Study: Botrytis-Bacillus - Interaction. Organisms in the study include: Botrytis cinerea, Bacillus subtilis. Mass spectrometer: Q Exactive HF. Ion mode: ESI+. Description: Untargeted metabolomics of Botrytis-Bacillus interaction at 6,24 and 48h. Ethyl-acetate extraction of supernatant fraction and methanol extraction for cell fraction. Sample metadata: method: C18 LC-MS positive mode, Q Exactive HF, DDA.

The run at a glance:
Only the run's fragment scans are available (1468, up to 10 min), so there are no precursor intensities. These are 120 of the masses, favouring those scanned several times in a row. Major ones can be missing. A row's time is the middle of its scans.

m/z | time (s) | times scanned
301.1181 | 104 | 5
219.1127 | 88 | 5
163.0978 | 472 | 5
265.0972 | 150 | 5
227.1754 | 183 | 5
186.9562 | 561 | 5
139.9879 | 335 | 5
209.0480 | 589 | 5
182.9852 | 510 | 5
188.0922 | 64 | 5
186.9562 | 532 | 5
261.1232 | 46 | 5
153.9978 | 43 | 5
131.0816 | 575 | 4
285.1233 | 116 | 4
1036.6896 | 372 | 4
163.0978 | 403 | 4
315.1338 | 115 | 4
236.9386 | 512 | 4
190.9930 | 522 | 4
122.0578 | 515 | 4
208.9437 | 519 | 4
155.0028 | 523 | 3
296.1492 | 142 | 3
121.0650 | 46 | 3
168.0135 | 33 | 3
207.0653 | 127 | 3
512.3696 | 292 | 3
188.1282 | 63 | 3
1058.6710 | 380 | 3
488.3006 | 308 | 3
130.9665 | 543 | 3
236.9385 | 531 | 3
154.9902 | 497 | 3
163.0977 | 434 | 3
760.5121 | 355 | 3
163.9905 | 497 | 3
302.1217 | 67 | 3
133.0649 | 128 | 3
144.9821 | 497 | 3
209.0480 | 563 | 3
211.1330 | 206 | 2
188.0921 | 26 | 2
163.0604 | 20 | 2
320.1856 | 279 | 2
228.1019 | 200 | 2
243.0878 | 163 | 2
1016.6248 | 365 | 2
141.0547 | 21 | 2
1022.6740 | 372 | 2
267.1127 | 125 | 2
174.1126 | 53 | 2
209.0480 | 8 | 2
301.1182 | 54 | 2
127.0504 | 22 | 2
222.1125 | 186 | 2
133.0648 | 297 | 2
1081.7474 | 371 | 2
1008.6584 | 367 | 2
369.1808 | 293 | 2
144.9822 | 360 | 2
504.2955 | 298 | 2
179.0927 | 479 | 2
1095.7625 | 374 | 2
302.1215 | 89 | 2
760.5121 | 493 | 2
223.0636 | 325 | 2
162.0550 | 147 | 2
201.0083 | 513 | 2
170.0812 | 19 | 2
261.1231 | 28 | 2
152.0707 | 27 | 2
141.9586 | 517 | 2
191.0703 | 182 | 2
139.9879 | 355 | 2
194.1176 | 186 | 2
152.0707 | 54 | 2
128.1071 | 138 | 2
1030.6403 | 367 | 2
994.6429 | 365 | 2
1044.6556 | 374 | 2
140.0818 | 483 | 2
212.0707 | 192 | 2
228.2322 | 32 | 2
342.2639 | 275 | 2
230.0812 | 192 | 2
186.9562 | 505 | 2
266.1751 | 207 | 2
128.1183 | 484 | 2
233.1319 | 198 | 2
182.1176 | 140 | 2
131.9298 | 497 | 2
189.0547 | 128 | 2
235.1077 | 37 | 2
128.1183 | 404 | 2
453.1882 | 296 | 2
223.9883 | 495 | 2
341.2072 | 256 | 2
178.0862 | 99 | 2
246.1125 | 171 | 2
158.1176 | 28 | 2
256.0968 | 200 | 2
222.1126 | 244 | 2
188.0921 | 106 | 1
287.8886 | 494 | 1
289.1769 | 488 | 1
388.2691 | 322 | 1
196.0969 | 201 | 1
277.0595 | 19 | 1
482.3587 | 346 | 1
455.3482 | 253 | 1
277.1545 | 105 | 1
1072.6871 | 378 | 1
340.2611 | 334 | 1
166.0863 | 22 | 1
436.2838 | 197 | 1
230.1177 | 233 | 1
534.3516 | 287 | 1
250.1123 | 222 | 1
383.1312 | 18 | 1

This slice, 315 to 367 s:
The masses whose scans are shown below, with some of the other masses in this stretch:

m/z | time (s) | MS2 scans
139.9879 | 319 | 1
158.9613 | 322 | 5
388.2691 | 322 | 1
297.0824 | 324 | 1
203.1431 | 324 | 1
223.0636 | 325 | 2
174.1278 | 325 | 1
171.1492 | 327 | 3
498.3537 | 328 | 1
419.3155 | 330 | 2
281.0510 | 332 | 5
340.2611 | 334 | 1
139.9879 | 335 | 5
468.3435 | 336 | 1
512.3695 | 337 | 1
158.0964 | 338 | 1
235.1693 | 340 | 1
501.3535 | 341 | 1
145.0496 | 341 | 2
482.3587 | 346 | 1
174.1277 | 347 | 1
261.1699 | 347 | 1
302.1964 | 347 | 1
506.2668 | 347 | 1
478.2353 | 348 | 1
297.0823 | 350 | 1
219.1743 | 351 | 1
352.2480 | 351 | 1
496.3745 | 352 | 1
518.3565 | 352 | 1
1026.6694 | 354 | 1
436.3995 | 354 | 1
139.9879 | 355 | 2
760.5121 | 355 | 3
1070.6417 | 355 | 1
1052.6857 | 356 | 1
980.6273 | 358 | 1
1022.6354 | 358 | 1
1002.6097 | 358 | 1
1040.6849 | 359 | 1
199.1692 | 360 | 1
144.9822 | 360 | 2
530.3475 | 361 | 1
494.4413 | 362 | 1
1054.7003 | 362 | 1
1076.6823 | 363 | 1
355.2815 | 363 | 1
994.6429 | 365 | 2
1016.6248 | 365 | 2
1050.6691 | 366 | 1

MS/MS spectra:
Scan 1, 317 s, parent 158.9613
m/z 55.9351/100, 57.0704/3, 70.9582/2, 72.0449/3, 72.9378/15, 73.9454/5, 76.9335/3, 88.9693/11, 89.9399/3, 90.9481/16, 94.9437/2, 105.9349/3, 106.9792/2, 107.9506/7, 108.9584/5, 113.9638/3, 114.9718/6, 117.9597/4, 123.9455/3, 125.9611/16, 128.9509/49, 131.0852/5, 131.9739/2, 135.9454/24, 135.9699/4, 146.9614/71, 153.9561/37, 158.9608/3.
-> Likely salt cluster ion.

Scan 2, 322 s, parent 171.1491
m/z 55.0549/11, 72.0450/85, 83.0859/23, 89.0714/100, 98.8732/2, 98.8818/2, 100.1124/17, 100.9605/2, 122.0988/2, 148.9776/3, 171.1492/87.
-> Assigned ions: 89.0714 C3H9N2O+, 72.0450 C3H6NO+. C9H19N2O+; most likely C9H18N2O as [M+H]+. No structure assigned.
Candidates for C9H18N2O [M+H]+, with the chance of each: 28% 3-Cyclohexyl-1,1-dimethylurea, CN(C)C(=O)NC1CCCCC1; 72% not listed

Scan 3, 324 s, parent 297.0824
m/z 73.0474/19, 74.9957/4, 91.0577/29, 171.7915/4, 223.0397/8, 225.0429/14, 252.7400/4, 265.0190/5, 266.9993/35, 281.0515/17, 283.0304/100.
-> Probably not a sample metabolite as such: iron adduct ion, FeC10H25O4S+.

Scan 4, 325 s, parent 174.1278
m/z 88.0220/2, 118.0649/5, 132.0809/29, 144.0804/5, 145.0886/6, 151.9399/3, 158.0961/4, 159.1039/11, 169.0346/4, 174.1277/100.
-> Fragment formulas: 158.0961 C11H12N+, 144.0804 C10H10N+, 132.0809 C9H10N+, 118.0649 C8H8N+. [M+H]+ of C12H15N; best candidate, uncertain: 2,2,4-Trimethyl-1,2-dihydroquinoline, CC1=CC(C)(C)Nc2ccccc21.
Candidates for C12H15N [M+H]+, with the chance of each: 66% 2,2,4-Trimethyl-1,2-dihydroquinoline, CC1=CC(C)(C)Nc2ccccc21; 34% not listed

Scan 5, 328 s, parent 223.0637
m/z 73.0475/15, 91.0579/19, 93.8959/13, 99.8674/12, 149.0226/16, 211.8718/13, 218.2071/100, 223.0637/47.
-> Likely metal adduct ion. A better scan would help confirm this.

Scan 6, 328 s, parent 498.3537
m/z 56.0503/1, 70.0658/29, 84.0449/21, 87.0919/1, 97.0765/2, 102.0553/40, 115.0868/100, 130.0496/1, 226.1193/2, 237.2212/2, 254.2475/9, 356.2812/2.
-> Assigned ions: 115.0868 C5H11N2O+, 102.0553 C4H8NO2+, 70.0658 C4H8N+. Best ion formula, uncertain: C26H48N3O6+.

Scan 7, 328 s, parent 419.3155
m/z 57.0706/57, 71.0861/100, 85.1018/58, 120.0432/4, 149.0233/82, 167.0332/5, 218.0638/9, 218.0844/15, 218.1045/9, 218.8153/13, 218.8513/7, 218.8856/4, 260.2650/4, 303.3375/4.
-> Assigned ions: 167.0332 C8H7O4+, 149.0233 C8H5O3+, 85.1018 C6H13+, 71.0861 C5H11+, 57.0706 C4H9+. C26H43O4+; most likely C26H42O4 as [M+H]+. No structure assigned.

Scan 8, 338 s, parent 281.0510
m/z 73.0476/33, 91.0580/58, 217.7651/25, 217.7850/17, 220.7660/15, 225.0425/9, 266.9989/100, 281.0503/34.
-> Likely siloxane background ion.

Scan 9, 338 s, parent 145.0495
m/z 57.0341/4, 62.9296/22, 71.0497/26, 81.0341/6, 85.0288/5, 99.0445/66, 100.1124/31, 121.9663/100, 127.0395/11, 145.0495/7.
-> Assigned ions: 127.0395 C6H7O3+, 99.0445 C5H7O2+, 71.0497 C4H7O+. Ion formula C6H9O4+; adduct and structure open. Possibly formed in the source. Much of the strong signal is not assigned to this ion.

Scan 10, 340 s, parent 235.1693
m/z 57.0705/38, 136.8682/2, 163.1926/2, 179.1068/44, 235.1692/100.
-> Fragments: 179.1068 C11H15O2+, 57.0705 C4H9+. Tentatively 3,5-Ditert-butyl-4-hydroxybenzaldehyde, CC(C)(C)c1cc(C=O)cc(C(C)(C)C)c1O or a related isomer (C15H22O2, [M+H]+).
Candidates for C15H22O2 [M+H]+, with the chance of each: 48% 3,5-Ditert-butyl-4-hydroxybenzaldehyde, CC(C)(C)c1cc(C=O)cc(C(C)(C)C)c1O; 8% 3,5-Di-tert-butylsalicylaldehyde, CC(C)(C)c1cc(C=O)c(O)c(C(C)(C)C)c1; 4% 6-tert-butyl-2,2-dimethyl-3,4-dihydrochromen-7-ol, CC1(C)CCc2cc(C(C)(C)C)c(O)cc2O1; 40% not listed

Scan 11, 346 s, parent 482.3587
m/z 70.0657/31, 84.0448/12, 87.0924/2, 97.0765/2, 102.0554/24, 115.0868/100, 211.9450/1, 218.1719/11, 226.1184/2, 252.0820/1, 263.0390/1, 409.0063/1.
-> Peaks explained: 115.0868 C5H11N2O+, 102.0554 C4H8NO2+, 84.0448 C4H6NO+, 70.0657 C4H8N+. Best ion formula, uncertain: C26H48N3O5+.

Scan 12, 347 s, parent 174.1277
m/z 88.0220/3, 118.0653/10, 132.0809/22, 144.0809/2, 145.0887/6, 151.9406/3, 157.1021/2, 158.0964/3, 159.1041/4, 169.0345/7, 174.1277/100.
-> Assigned ions: 158.0964 C11H12N+, 157.1021 C12H13+, 144.0809 C10H10N+, 132.0809 C9H10N+, 118.0653 C8H8N+. [M+H]+ of C12H15N; best candidate, uncertain: 2,2,4-Trimethyl-1,2-dihydroquinoline, CC1=CC(C)(C)Nc2ccccc21.
Candidates for C12H15N [M+H]+, with the chance of each: 65% 2,2,4-Trimethyl-1,2-dihydroquinoline, CC1=CC(C)(C)Nc2ccccc21; 35% not listed

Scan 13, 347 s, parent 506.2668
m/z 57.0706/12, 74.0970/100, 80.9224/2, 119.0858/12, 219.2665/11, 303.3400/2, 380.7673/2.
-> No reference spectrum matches. Tentative formulas, best first: C27H41NO6P+, score 0.40. By mass alone: 119.0858 C9H11+, 74.0970 C4H12N+.

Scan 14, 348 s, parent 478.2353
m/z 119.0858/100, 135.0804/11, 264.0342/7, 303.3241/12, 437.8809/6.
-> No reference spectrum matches. Formula: undetermined. By mass alone: 135.0804 C9H11O+, 119.0858 C9H11+.

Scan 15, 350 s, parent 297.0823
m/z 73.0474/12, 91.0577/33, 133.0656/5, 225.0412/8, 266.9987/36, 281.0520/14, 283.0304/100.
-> Probably not a sample metabolite as such: iron adduct ion, FeC10H25O4S+.

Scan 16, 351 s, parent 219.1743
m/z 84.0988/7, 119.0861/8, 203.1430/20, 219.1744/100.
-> Assigned product ions: 203.1430 C14H19O+, 119.0861 C9H11+. C15H23O+; most likely C15H22O as [M+H]+. No structure assigned.
Candidates for C15H22O [M+H]+, with the chance of each: 7% dihydro-ar-turmerone, Cc1ccc(C(C)CC(=O)CC(C)C)cc1; 5% 5-methyl-2-(4-methylphenyl)heptan-4-one, CCC(C)C(=O)CC(C)c1ccc(C)cc1; 88% not listed

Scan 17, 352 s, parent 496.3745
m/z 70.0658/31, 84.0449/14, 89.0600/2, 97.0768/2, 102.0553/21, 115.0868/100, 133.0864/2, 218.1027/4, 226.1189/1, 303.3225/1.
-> Assigned ions: 115.0868 C5H11N2O+, 102.0553 C4H8NO2+, 84.0449 C4H6NO+, 70.0658 C4H8N+. Best ion formula, uncertain: C27H50N3O5+.

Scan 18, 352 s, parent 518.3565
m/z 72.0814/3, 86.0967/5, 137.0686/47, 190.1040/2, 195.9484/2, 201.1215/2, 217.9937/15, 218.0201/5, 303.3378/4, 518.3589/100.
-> C27H49N3NaO5+; most likely C27H49N3O5 as [M+Na]+. No structure assigned. A better scan would help confirm this.

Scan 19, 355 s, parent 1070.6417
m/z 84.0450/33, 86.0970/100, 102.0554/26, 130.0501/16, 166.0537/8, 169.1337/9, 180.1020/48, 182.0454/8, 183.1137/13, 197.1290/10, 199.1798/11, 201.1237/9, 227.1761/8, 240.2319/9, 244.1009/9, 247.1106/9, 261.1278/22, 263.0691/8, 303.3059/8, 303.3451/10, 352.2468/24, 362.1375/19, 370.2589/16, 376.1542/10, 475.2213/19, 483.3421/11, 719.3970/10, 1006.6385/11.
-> Assigned ions: 352.2468 C16H30N7O2+, 183.1137 C9H15N2O2+, 130.0501 C5H8NO3+, 102.0554 C4H8NO2+, 86.0970 C5H12N+, 84.0450 C4H6NO+. C52H92N7O14S+; most likely C52H91N7O14S as [M+H]+. No structure assigned.

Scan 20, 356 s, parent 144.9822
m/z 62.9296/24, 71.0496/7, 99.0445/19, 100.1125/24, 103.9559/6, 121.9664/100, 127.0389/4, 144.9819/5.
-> Likely inorganic or metal-containing ion.

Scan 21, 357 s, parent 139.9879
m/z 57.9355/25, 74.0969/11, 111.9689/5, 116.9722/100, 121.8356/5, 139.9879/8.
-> Likely inorganic or metal-containing ion.

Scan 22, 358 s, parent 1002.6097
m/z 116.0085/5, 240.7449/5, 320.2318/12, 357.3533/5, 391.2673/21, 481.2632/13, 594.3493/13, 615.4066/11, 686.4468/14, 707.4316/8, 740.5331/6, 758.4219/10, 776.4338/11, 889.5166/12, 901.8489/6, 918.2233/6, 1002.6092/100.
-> Assigned ions: 357.3533 C26H45+, 320.2318 C16H31N3NaO2+. Tentatively CC(C)CCCCCCC1CC(=O)NC(CCC(=O)O)C(=O)NC(CC(C)C)C(=O)NC(CC(C)C)C(=O)NC(C(C)C)C(=O)NC(CC(=O)O)C(=O)NC(CC(C)C)C(=O)NC(C(C)C)C(=O)O1 or a related isomer (C49H85N7O13, [M+Na]+).

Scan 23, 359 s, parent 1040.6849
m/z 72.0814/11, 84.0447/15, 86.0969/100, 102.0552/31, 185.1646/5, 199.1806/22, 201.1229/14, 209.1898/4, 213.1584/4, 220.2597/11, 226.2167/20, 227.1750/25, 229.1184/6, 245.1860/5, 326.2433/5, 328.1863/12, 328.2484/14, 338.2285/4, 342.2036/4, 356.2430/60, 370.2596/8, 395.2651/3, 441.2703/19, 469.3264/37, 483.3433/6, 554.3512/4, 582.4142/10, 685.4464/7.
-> Fragments: 356.2430 C19H34NO5+, 227.1750 C12H23N2O2+, 226.2167 C14H28NO+, 199.1806 C11H23N2O+, 102.0552 C4H8NO2+, 86.0969 C5H12N+. C52H94N7O14+; most likely C52H93N7O14 as [M+H]+. No structure assigned.
Candidates for C52H93N7O14 [M+H]+, with the chance of each: 14% CC(C)CCCCCCCCC(O)CC(=O)NC(CCC(=O)O)C(=O)NC(CC(C)C)C(=O)NC(CC(C)C)C(=O)NC(C(=O)NC(CC(=O)O)C(=O)NC(CC(C)C)C(=O)NC(CC(C)C)C(=O)O)C(C)C; 8% Gageostatin A, CCC(C)CCCCCCCC(O)CC(=O)NC(CCC(=O)O)C(=O)NC(CC(C)C)C(=O)NC(CC(C)C)C(=O)NC(C(=O)NC(CC(=O)O)C(=O)NC(CC(C)C)C(=O)NC(CC(C)C)C(=O)O)C(C)C; 7% CCCCCCCCCCCC(O)CC(=O)NC(CCC(=O)O)C(=O)NC(CC(C)C)C(=O)NC(CC(C)C)C(=O)NC(C(=O)NC(CC(=O)O)C(=O)NC(CC(C)C)C(=O)NC(CC(C)C)C(=O)O)C(C)C; 71% not listed

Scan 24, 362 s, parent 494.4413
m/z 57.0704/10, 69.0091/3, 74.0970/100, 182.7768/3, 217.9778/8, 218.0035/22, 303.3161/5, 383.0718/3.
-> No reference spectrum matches. Formula: undetermined. By mass alone: 74.0970 C4H12N+, 57.0704 C4H9+.

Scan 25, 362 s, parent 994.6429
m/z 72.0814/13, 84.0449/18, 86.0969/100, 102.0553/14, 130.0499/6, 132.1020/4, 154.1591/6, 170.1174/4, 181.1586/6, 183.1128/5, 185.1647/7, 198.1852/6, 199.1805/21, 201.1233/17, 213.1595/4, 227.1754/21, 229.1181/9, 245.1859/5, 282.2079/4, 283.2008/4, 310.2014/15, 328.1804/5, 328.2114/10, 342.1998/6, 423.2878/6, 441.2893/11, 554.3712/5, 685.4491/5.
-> Peaks explained: 227.1754 C12H23N2O2+, 199.1805 C11H23N2O+, 86.0969 C5H12N+, 84.0449 C4H6NO+. C50H88N7O13+; most likely C50H87N7O13 as [M+H]+. No structure assigned.
Candidates for C50H87N7O13 [M+H]+, with the chance of each: 23% CCCCCCCCCC1CC(=O)NC(CCC(=O)O)C(=O)NC(CC(C)C)C(=O)NC(CC(C)C)C(=O)NC(C(C)C)C(=O)NC(CC(=O)O)C(=O)NC(CC(C)C)C(=O)NC(CC(C)C)C(=O)O1; 20% Lipopeptide NO, CC(C)CCCCCCC1CC(=O)NC(CCC(=O)O)C(=O)NC(CC(C)C)C(=O)NC(CC(C)C)C(=O)NC(C(C)C)C(=O)NC(CC(=O)O)C(=O)NC(CC(C)C)C(=O)NC(CC(C)C)C(=O)O1; 57% not listed

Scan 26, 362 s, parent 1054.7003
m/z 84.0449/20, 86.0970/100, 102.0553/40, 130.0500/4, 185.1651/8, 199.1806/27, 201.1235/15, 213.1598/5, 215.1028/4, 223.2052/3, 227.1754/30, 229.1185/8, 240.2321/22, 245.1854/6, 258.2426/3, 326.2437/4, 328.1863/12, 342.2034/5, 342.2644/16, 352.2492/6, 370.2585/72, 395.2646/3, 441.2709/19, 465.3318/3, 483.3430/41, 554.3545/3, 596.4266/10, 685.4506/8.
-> Assigned ions: 483.3430 C26H47N2O6+, 370.2585 C20H36NO5+, 227.1754 C12H23N2O2+, 199.1806 C11H23N2O+, 102.0553 C4H8NO2+, 86.0970 C5H12N+. Tentatively CCC(C)CCCCCCCCC(O)CC(=O)NC(CCC(=O)O)C(=O)NC(CC(C)C)C(=O)NC(CC(C)C)C(=O)NC(C(=O)NC(CC(=O)O)C(=O)NC(CC(C)C)C(=O)NC(CC(C)C)C(=O)O)C(C)C or a related isomer (C53H95N7O14, [M+H]+). Class: Carboxylic acids and derivatives.
Candidates for C53H95N7O14 [M+H]+, with the chance of each: 19% CCC(C)CCCCCCCCC(O)CC(=O)NC(CCC(=O)O)C(=O)NC(CC(C)C)C(=O)NC(CC(C)C)C(=O)NC(C(=O)NC(CC(=O)O)C(=O)NC(CC(C)C)C(=O)NC(CC(C)C)C(=O)O)C(C)C; 12% CC(C)CCCCCCCCCC(O)CC(=O)NC(CCC(=O)O)C(=O)NC(CC(C)C)C(=O)NC(CC(C)C)C(=O)NC(C(=O)NC(CC(=O)O)C(=O)NC(CC(C)C)C(=O)NC(CC(C)C)C(=O)O)C(C)C; 5% Gageostatin B, CCC(C)CC(C)CCCCCC(O)CC(=O)NC(CCC(=O)O)C(=O)NC(CC(C)C)C(=O)NC(CC(C)C)C(=O)NC(C(=O)NC(CC(=O)O)C(=O)NC(CC(C)C)C(=O)NC(CC(C)C)C(=O)O)C(C)C; 64% not listed

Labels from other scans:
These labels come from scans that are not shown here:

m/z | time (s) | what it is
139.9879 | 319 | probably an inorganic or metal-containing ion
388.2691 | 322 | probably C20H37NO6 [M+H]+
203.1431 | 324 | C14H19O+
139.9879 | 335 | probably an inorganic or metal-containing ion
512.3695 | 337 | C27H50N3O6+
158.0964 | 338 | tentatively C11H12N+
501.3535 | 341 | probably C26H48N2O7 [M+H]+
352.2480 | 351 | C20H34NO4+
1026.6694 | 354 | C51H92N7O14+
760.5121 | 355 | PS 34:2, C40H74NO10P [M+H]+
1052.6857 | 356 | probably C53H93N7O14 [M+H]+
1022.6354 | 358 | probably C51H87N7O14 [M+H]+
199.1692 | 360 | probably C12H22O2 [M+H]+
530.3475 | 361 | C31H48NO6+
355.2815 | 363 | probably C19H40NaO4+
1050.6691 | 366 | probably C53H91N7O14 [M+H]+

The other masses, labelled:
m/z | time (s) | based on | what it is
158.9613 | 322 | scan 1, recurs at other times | probably a salt cluster ion (perhaps background, or a peak's tail)
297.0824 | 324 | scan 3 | probably an iron adduct ion
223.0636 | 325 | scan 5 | probably a metal adduct ion
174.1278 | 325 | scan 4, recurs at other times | tentatively 2,2,4-Trimethyl-1,2-dihydroquinoline, C12H15N [M+H]+, usually a lab contaminant (perhaps background, or a peak's tail)
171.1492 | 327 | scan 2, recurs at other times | probably C9H18N2O [M+H]+ (perhaps background, or a peak's tail)
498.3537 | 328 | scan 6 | tentatively C26H48N3O6+
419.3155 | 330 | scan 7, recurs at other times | probably C26H42O4 [M+H]+ (perhaps background, or a peak's tail)
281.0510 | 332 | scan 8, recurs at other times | probably a siloxane background ion (perhaps background, or a peak's tail)
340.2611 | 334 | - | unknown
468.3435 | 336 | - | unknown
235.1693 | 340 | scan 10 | tentatively 3,5-Ditert-butyl-4-hydroxybenzaldehyde or an isomer, C15H22O2 [M+H]+, usually a lab contaminant
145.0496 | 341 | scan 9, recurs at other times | probably C6H9O4+ (the spectrum may be mixed) (perhaps background, or a peak's tail)
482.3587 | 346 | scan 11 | tentatively C26H48N3O5+
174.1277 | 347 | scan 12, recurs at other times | tentatively 2,2,4-Trimethyl-1,2-dihydroquinoline, C12H15N [M+H]+, usually a lab contaminant (perhaps background, or a peak's tail)
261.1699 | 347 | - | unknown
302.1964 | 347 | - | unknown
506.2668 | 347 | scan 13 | unknown
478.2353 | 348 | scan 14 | unknown
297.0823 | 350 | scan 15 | probably an iron adduct ion
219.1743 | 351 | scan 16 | probably C15H22O [M+H]+
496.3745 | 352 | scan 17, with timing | probably [M+H]+ of the molecule that gives 518.3565 (C27H49N3O5)
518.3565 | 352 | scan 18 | probably C27H49N3O5 [M+Na]+
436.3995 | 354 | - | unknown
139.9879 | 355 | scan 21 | probably an inorganic or metal-containing ion
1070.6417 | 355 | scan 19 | probably C52H91N7O14S [M+H]+
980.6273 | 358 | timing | probably [M+H]+ of the molecule that gives 1002.6097 (C49H85N7O13)
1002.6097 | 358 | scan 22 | tentatively CC(C)CCCCCCC1CC(=O)NC(CCC(=O)O)C(=O)NC(CC(C)C)C(=O)NC(CC(C)C)C(=O)NC(C(C)C)C(=O)NC(CC(=O)O)C(=O)NC(CC(C)C)C(=O)NC(C(C)C)C(=O)O1 or an isomer, C49H85N7O13 [M+Na]+
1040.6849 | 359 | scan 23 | probably C52H93N7O14 [M+H]+
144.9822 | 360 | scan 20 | probably an inorganic or metal-containing ion
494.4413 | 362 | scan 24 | unknown
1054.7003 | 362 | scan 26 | tentatively CCC(C)CCCCCCCCC(O)CC(=O)NC(CCC(=O)O)C(=O)NC(CC(C)C)C(=O)NC(CC(C)C)C(=O)NC(C(=O)NC(CC(=O)O)C(=O)NC(CC(C)C)C(=O)NC(CC(C)C)C(=O)O)C(C)C or an isomer, C53H95N7O14 [M+H]+
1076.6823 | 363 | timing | probably [M+Na]+ of the molecule that gives 1054.7003 (C53H95N7O14)
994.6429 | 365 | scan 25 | probably C50H87N7O13 [M+H]+
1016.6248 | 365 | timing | probably [M+Na]+ of the molecule that gives 994.6429 (C50H87N7O13)

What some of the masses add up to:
- At 352 s, 2 masses probably come from one molecule, C27H49N3O5: 518.3565 [M+Na]+ and 496.3745 [M+H]+.
- At 358 s, 2 masses probably come from one molecule, tentatively CC(C)CCCCCCC1CC(=O)NC(CCC(=O)O)C(=O)NC(CC(C)C)C(=O)NC(CC(C)C)C(=O)NC(C(C)C)C(=O)NC(CC(=O)O)C(=O)NC(CC(C)C)C(=O)NC(C(C)C)C(=O)O1 or an isomer (C49H85N7O13): 1002.6097 [M+Na]+ and 980.6273 [M+H]+.
- At 362 s, 2 masses probably come from one molecule, tentatively CCC(C)CCCCCCCCC(O)CC(=O)NC(CCC(=O)O)C(=O)NC(CC(C)C)C(=O)NC(CC(C)C)C(=O)NC(C(=O)NC(CC(=O)O)C(=O)NC(CC(C)C)C(=O)NC(CC(C)C)C(=O)O)C(C)C or an isomer (C53H95N7O14): 1054.7003 [M+H]+ and 1076.6823 [M+Na]+.
- At 365 s, 2 masses probably come from one molecule, C50H87N7O13: 994.6429 [M+H]+ and 1016.6248 [M+Na]+.